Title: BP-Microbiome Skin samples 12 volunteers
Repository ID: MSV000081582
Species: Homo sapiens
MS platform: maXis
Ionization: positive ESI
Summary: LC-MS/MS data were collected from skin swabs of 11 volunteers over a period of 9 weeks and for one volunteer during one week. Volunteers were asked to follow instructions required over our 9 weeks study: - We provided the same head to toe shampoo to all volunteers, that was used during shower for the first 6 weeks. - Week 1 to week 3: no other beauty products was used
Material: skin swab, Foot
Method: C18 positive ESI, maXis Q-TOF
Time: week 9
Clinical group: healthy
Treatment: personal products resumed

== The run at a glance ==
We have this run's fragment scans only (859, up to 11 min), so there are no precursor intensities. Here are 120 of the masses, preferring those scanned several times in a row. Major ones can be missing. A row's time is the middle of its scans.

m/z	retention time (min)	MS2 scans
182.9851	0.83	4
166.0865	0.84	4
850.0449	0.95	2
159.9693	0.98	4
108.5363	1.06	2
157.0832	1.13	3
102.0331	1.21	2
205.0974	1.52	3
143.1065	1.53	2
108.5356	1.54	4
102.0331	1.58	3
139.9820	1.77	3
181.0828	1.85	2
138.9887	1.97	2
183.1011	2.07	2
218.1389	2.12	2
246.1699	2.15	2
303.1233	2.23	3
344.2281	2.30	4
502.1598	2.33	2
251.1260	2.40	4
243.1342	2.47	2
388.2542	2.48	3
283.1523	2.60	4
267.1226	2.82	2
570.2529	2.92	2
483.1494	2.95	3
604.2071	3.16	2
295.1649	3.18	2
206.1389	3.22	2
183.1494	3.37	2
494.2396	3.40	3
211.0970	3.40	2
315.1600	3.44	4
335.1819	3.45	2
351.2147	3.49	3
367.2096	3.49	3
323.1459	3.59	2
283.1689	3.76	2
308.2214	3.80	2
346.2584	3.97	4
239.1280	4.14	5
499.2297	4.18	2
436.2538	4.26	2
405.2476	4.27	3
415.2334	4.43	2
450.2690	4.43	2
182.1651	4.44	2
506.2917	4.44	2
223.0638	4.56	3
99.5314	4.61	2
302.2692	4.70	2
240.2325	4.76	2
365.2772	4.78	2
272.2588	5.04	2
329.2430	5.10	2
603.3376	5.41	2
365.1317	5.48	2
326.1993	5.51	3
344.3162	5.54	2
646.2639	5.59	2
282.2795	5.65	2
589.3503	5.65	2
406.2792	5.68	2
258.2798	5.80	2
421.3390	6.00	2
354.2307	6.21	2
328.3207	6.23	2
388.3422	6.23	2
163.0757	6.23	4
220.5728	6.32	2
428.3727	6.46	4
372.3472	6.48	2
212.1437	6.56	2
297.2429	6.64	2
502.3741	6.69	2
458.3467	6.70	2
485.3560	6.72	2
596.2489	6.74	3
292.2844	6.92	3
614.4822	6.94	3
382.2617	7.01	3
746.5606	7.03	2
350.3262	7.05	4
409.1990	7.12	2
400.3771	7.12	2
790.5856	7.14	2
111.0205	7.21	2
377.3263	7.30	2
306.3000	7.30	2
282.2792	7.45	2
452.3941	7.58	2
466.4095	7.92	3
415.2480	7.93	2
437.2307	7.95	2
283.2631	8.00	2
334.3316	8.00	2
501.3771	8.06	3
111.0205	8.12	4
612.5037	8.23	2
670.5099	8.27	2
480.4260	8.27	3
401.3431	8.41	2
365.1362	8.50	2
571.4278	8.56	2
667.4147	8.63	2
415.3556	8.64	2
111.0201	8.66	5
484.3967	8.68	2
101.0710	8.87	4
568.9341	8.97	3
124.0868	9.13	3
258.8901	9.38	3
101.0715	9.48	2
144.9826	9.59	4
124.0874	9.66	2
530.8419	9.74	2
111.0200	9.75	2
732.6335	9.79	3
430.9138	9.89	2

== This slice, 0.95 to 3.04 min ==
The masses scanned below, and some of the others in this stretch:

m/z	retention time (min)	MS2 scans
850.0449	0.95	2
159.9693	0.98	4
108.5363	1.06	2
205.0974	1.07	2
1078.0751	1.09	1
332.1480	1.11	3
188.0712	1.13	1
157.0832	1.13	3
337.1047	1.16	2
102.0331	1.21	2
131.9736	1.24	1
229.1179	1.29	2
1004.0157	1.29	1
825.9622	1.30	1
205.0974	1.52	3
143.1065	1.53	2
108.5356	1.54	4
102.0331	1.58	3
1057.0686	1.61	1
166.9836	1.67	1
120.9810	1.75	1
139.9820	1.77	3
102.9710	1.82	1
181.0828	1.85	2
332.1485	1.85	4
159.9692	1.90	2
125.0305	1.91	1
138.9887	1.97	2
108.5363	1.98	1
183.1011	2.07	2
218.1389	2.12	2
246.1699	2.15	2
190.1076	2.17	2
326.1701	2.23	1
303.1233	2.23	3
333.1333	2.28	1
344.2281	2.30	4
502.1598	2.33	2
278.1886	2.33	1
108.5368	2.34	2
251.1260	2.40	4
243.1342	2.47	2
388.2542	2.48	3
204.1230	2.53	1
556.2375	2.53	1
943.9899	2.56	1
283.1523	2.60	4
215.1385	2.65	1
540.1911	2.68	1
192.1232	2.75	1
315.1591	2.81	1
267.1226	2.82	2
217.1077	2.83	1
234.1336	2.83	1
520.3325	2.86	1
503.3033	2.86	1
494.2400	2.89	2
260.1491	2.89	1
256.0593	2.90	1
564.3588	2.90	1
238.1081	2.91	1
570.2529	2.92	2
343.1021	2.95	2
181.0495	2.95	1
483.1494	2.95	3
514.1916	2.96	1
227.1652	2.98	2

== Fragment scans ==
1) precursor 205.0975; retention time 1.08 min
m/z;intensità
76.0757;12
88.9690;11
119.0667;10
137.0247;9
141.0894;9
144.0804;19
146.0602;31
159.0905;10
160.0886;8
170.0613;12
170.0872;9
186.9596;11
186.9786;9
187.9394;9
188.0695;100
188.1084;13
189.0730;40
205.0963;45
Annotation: Tentatively Tryptophan, NC(Cc1c[nH]c2ccccc12)C(=O)O or a related isomer (C11H12N2O2, [M+H]+).
Structure candidates for C11H12N2O2 [M+H]+, most likely first:
- 41% Tryptophan, NC(Cc1c[nH]c2ccccc12)C(=O)O
- 10% 2-(1H-indol-3-ylmethylamino)acetic acid, O=C(O)CNCc1c[nH]c2ccccc12
- 49% other
Peak formulas, by exact mass:
- 205.0963 precursor
- 188.0695 C11H10NO2+ loss of NH3
- 170.0613 C11H8NO+ loss of H2O + NH3
- 159.0905 C10H11N2+ loss of CH2O2
- 146.0602 C9H8NO+ loss of C2H5NO
- 144.0804 C10H10N+ loss of CH3NO2

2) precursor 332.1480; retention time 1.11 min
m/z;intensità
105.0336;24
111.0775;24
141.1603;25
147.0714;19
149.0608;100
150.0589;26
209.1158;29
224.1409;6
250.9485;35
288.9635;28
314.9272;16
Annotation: Best ion formula, uncertain: C18H22NO5+. A better scan would help confirm this. Much of the strong signal is not assigned to this ion.

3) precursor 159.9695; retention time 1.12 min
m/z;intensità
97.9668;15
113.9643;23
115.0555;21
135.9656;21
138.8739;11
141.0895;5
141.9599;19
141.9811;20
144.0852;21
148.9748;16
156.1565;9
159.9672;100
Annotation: Neutral losses: H2O to 141.9599, CH2O2 to 113.9643.

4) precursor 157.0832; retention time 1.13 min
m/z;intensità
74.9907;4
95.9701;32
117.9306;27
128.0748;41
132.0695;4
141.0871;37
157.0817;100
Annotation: Best ion formula, uncertain: C6H14NaO3+. Another ion of the same compound would help confirm this.

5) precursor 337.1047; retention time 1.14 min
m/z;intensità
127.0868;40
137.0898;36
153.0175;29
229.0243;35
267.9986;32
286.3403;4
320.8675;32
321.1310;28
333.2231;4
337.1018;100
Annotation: Best ion formula, uncertain: C18H18NaO5+. Another ion of the same compound would help confirm this. Much of the strong signal is not assigned to this ion.

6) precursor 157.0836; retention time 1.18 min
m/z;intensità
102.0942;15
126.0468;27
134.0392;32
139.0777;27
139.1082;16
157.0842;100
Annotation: Ion formula C6H14NaO3+; adduct and structure open. Another ion of the same compound would help confirm this.

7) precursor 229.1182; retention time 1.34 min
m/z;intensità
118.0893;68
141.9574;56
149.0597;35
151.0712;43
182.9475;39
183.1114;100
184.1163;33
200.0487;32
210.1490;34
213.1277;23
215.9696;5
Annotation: Neutral losses: CH2O2 to 183.1114, C6H6 to 151.0712.

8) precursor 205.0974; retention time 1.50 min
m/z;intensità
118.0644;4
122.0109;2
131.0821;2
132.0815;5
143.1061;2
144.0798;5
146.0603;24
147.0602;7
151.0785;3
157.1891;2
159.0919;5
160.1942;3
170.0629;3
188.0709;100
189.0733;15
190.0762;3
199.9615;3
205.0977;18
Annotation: [M+H]+ of C11H12N2O2, probably Tryptophan, NC(Cc1c[nH]c2ccccc12)C(=O)O. Class: Indoles and derivatives.
Structure candidates for C11H12N2O2 [M+H]+, most likely first:
- 82% Tryptophan, NC(Cc1c[nH]c2ccccc12)C(=O)O
- 18% other
Peak formulas, by exact mass:
- 205.0977 precursor
- 188.0709 C11H10NO2+ loss of NH3
- 159.0919 C10H11N2+ tryptophan immonium
- 146.0603 C9H8NO+ loss of C2H5NO
- 144.0798 C10H10N+ loss of CH3NO2
- 132.0815 C9H10N+ from *Cc1c[nH]c2ccccc12
- 118.0644 C8H8N+ from *c1c[nH]c2ccccc12

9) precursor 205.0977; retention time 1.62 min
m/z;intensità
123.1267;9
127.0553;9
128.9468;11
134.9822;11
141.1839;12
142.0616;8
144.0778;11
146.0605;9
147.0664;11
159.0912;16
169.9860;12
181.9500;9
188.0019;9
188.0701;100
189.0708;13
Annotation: [M+H]+ of C11H12N2O2, probably Tryptophan, NC(Cc1c[nH]c2ccccc12)C(=O)O. Class: Indoles and derivatives. A better scan would help confirm this.
Structure candidates for C11H12N2O2 [M+H]+, most likely first:
- 79% Tryptophan, NC(Cc1c[nH]c2ccccc12)C(=O)O
- 21% other
Peak formulas, by exact mass:
- 188.0701 C11H10NO2+ loss of NH3
- 159.0912 C10H11N2+ tryptophan immonium
- 146.0605 C9H8NO+ loss of C2H5NO
- 127.0553 C10H7+ loss of CH6N2O2

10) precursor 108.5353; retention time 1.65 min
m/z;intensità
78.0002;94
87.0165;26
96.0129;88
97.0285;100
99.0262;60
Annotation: Likely inorganic or metal-containing ion. A better scan would help confirm this.

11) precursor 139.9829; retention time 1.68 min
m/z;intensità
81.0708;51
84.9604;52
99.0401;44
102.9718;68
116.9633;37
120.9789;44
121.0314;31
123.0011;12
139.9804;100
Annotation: Likely inorganic or metal-containing ion.

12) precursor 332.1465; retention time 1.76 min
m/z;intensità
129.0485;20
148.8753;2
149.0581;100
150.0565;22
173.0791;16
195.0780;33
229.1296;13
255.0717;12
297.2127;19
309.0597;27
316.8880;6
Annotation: Best ion formula, uncertain: C18H22NO5+. A better scan would help confirm this.

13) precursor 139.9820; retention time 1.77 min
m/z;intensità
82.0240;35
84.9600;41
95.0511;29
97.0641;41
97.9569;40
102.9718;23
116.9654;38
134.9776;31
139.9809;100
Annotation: Likely inorganic or metal-containing ion. A better scan would help confirm this.

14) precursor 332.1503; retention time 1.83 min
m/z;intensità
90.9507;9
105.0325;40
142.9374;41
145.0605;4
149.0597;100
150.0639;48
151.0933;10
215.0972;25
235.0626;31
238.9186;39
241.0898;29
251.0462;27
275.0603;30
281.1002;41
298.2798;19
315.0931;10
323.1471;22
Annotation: Ion formula C18H22NO5+; adduct and structure open. A better scan would help confirm this. Much of the strong signal is not assigned to this ion.

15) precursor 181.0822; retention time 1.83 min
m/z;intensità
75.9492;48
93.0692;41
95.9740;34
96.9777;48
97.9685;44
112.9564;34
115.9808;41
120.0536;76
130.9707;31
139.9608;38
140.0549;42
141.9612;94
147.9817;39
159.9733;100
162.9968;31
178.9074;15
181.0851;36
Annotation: Best ion formula, uncertain: C8H14NaO3+. Another ion of the same compound would help confirm this. Much of the strong signal is not assigned to this ion.

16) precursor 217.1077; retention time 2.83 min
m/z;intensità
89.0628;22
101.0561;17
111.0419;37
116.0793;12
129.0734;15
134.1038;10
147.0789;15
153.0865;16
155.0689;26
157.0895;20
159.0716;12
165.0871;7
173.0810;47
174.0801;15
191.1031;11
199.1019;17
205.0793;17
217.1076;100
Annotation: Ion formula C10H17O5+; adduct and structure open. A better scan would help confirm this.

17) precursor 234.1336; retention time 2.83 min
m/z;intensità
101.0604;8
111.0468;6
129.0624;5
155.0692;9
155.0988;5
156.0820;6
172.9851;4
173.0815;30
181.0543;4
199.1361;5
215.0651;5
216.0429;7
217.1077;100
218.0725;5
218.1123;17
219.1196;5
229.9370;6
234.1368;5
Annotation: Ion formula C10H20NO5+; adduct and structure open. A better scan would help confirm this.
Peak formulas, by exact mass:
- 217.1077 C10H17O5+ loss of NH3
- 173.0815 C8H13O4+ loss of C2H7NO
- 155.0692 C8H11O3+
- 101.0604 C5H9O2+

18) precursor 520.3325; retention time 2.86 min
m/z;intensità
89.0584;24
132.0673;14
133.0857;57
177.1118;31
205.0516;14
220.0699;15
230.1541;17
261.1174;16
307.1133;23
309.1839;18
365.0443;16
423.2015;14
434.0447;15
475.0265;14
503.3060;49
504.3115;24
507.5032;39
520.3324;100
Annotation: Best ion formula, uncertain: C22H50NO12+.

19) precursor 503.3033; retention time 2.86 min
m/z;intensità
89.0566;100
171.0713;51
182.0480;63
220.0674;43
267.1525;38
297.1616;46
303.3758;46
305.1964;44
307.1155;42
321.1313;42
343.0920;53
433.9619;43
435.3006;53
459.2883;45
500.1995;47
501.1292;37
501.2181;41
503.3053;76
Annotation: Ion formula C22H47O12+; adduct and structure open. A better scan would help confirm this. Much of the strong signal is not assigned to this ion.

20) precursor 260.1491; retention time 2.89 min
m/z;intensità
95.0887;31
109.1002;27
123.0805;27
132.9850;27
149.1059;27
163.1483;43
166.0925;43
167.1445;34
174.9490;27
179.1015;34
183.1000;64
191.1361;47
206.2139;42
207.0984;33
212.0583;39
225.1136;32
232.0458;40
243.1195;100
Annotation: Best ion formula, uncertain: C12H22NO5+. Much of the strong signal is not assigned to this ion.

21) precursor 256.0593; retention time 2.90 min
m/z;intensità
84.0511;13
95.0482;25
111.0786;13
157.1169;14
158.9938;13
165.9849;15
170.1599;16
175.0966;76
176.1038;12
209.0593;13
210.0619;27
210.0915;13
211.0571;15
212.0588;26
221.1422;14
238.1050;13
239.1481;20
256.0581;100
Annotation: Tentatively Imidacloprid, O=[N+]([O-])N=C1NCCN1Cc1ccc(Cl)nc1 (C9H10ClN5O2, [M+H]+).

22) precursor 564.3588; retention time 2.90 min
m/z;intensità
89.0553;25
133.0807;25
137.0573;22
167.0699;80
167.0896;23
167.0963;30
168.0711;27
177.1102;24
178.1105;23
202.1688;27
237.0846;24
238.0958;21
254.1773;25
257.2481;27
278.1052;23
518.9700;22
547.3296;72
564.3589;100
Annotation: Best ion formula, uncertain: C24H54NO13+. A better scan would help confirm this.

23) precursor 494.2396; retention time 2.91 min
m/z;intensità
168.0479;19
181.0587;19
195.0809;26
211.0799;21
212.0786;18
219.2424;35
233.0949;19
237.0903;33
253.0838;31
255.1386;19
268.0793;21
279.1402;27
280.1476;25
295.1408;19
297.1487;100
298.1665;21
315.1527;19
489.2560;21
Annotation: Best ion formula, uncertain: C25H36NO9+. A better scan would help confirm this.
Peak formulas, by exact mass:
- 298.1665 C15H24NO5+
- 297.1487 C19H21O3+
- 268.0793 C12H14NO6+
- 255.1386 C17H19O2+
- 253.0838 C16H13O3+
- 237.0903 C16H13O2+
- 233.0949 C17H13O+
- 211.0799 C7H15O7+
- 195.0809 C14H11O+

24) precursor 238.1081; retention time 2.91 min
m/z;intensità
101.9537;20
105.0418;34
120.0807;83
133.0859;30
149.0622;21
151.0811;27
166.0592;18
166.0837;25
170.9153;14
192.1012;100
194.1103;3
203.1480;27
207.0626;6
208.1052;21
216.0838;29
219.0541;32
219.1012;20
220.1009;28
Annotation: Tentatively N-lactoyl-phenylalanine, CC(O)C(=O)NC(Cc1ccccc1)C(=O)O or a related isomer (C12H15NO4, [M+H]+).

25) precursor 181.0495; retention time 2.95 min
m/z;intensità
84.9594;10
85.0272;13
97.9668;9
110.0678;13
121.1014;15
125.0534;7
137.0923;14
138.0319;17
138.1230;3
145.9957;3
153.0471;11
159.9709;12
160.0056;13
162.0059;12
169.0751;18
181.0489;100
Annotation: Best ion formula, uncertain: C9H9O4+. A better scan would help confirm this.

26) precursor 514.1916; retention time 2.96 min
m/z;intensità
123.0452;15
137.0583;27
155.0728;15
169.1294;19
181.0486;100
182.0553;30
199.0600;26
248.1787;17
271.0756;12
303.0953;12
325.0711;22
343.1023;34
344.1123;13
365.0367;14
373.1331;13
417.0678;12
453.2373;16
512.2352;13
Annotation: Best ion formula, uncertain: C23H32NO12+.
Peak formulas, by exact mass:
- 373.1331 C13H25O12+
- 343.1023 C15H19O9+
- 271.0756 C19H11O2+
- 199.0600 C9H11O5+
- 181.0486 C9H9O4+
- 137.0583 C8H9O2+
- 123.0452 C7H7O2+

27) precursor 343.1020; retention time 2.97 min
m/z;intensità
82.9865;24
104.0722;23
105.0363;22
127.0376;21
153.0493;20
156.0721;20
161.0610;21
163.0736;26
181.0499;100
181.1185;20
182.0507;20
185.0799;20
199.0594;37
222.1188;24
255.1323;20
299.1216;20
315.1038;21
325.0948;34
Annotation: Best ion formula, uncertain: C15H19O9+. A better scan would help confirm this. Much of the strong signal is not assigned to this ion.

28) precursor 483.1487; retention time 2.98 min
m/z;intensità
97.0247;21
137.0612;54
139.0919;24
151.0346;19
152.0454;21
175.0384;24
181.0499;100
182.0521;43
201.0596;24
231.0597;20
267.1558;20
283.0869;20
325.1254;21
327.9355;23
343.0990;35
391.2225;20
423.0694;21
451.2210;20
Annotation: Best ion formula, uncertain: C22H27O12+. Another ion of the same compound would help confirm this. Much of the strong signal is not assigned to this ion.

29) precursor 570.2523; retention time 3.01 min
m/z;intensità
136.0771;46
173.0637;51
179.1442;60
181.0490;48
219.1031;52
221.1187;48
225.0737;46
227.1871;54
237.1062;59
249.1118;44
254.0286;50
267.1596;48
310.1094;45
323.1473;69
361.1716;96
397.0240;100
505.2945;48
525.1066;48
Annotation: Best ion formula, uncertain: C27H40NO12+. A better scan would help confirm this.
Peak formulas, by exact mass:
- 361.1716 C13H29O11+
- 323.1473 C17H23O6+
- 310.1094 C18H16NO4+
- 267.1596 C15H23O4+
- 254.0286 C10H8NO7+
- 249.1118 C14H17O4+
- 225.0737 C11H13O5+
- 221.1187 C13H17O3+
- 219.1031 C13H15O3+
- 181.0490 C9H9O4+
- 179.1442 C12H19O+

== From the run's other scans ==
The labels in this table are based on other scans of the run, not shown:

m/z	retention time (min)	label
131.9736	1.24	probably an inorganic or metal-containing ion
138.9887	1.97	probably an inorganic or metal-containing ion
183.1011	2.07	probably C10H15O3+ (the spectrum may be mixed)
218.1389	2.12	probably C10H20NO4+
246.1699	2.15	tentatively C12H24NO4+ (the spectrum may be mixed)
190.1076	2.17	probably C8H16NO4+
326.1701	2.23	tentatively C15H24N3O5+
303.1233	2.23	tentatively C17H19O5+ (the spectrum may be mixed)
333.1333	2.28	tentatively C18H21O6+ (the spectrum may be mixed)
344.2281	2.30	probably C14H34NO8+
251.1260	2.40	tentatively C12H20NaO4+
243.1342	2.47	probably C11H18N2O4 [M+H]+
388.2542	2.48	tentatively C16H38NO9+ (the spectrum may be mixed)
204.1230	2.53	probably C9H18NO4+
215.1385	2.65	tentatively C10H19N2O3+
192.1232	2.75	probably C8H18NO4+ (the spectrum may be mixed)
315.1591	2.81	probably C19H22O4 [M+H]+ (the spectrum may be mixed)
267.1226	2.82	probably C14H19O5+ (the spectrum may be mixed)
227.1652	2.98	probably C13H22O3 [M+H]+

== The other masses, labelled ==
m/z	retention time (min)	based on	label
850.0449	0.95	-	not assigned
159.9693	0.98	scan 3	not assigned
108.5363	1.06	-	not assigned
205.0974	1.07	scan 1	tentatively Tryptophan or an isomer, C11H12N2O2 [M+H]+
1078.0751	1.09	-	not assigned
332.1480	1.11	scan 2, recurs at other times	tentatively C18H22NO5+ (the spectrum may be mixed) (perhaps background, or a peak's tail)
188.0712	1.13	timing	probably [M+H-NH3]+ of the molecule that gives 205.0974 (tentatively Tryptophan or an isomer)
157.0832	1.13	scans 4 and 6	tentatively C6H14NaO3+
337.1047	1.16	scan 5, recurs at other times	tentatively C18H18NaO5+ (the spectrum may be mixed) (perhaps background, or a peak's tail)
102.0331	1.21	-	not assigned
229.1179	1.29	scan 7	not assigned
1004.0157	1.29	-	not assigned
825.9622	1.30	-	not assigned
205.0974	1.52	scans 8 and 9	likely Tryptophan, C11H12N2O2 [M+H]+
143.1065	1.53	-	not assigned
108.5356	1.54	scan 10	probably an inorganic or metal-containing ion
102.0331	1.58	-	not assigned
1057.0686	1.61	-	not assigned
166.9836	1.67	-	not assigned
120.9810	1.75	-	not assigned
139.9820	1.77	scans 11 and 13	probably an inorganic or metal-containing ion
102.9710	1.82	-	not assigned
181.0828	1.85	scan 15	tentatively C8H14NaO3+ (the spectrum may be mixed)
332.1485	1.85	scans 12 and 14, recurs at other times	tentatively C18H22NO5+ (perhaps background, or a peak's tail)
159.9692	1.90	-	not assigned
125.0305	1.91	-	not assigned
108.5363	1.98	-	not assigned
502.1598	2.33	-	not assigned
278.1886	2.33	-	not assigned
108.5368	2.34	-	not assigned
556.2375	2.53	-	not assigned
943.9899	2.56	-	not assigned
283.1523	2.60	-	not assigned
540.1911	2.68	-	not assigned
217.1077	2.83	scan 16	probably C10H17O5+
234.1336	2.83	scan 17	probably C10H20NO5+
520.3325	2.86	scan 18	tentatively C22H50NO12+
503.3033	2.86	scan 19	probably C22H47O12+ (the spectrum may be mixed)
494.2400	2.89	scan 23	tentatively C25H36NO9+
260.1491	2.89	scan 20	tentatively C12H22NO5+ (the spectrum may be mixed)
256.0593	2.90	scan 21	tentatively Imidacloprid, C9H10ClN5O2 [M+H]+
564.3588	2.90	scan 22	tentatively C24H54NO13+
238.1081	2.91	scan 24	tentatively N-lactoyl-phenylalanine or an isomer, C12H15NO4 [M+H]+
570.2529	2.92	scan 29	tentatively C27H40NO12+
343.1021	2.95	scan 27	tentatively C15H19O9+ (the spectrum may be mixed)
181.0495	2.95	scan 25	tentatively C9H9O4+
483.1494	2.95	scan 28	tentatively C22H27O12+ (the spectrum may be mixed)
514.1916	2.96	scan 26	tentatively C23H32NO12+

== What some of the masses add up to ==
- At 1.07 min, 2 masses probably come from one molecule, tentatively Tryptophan or an isomer (C11H12N2O2): 205.0974 [M+H]+ and 188.0712 [M+H-NH3]+.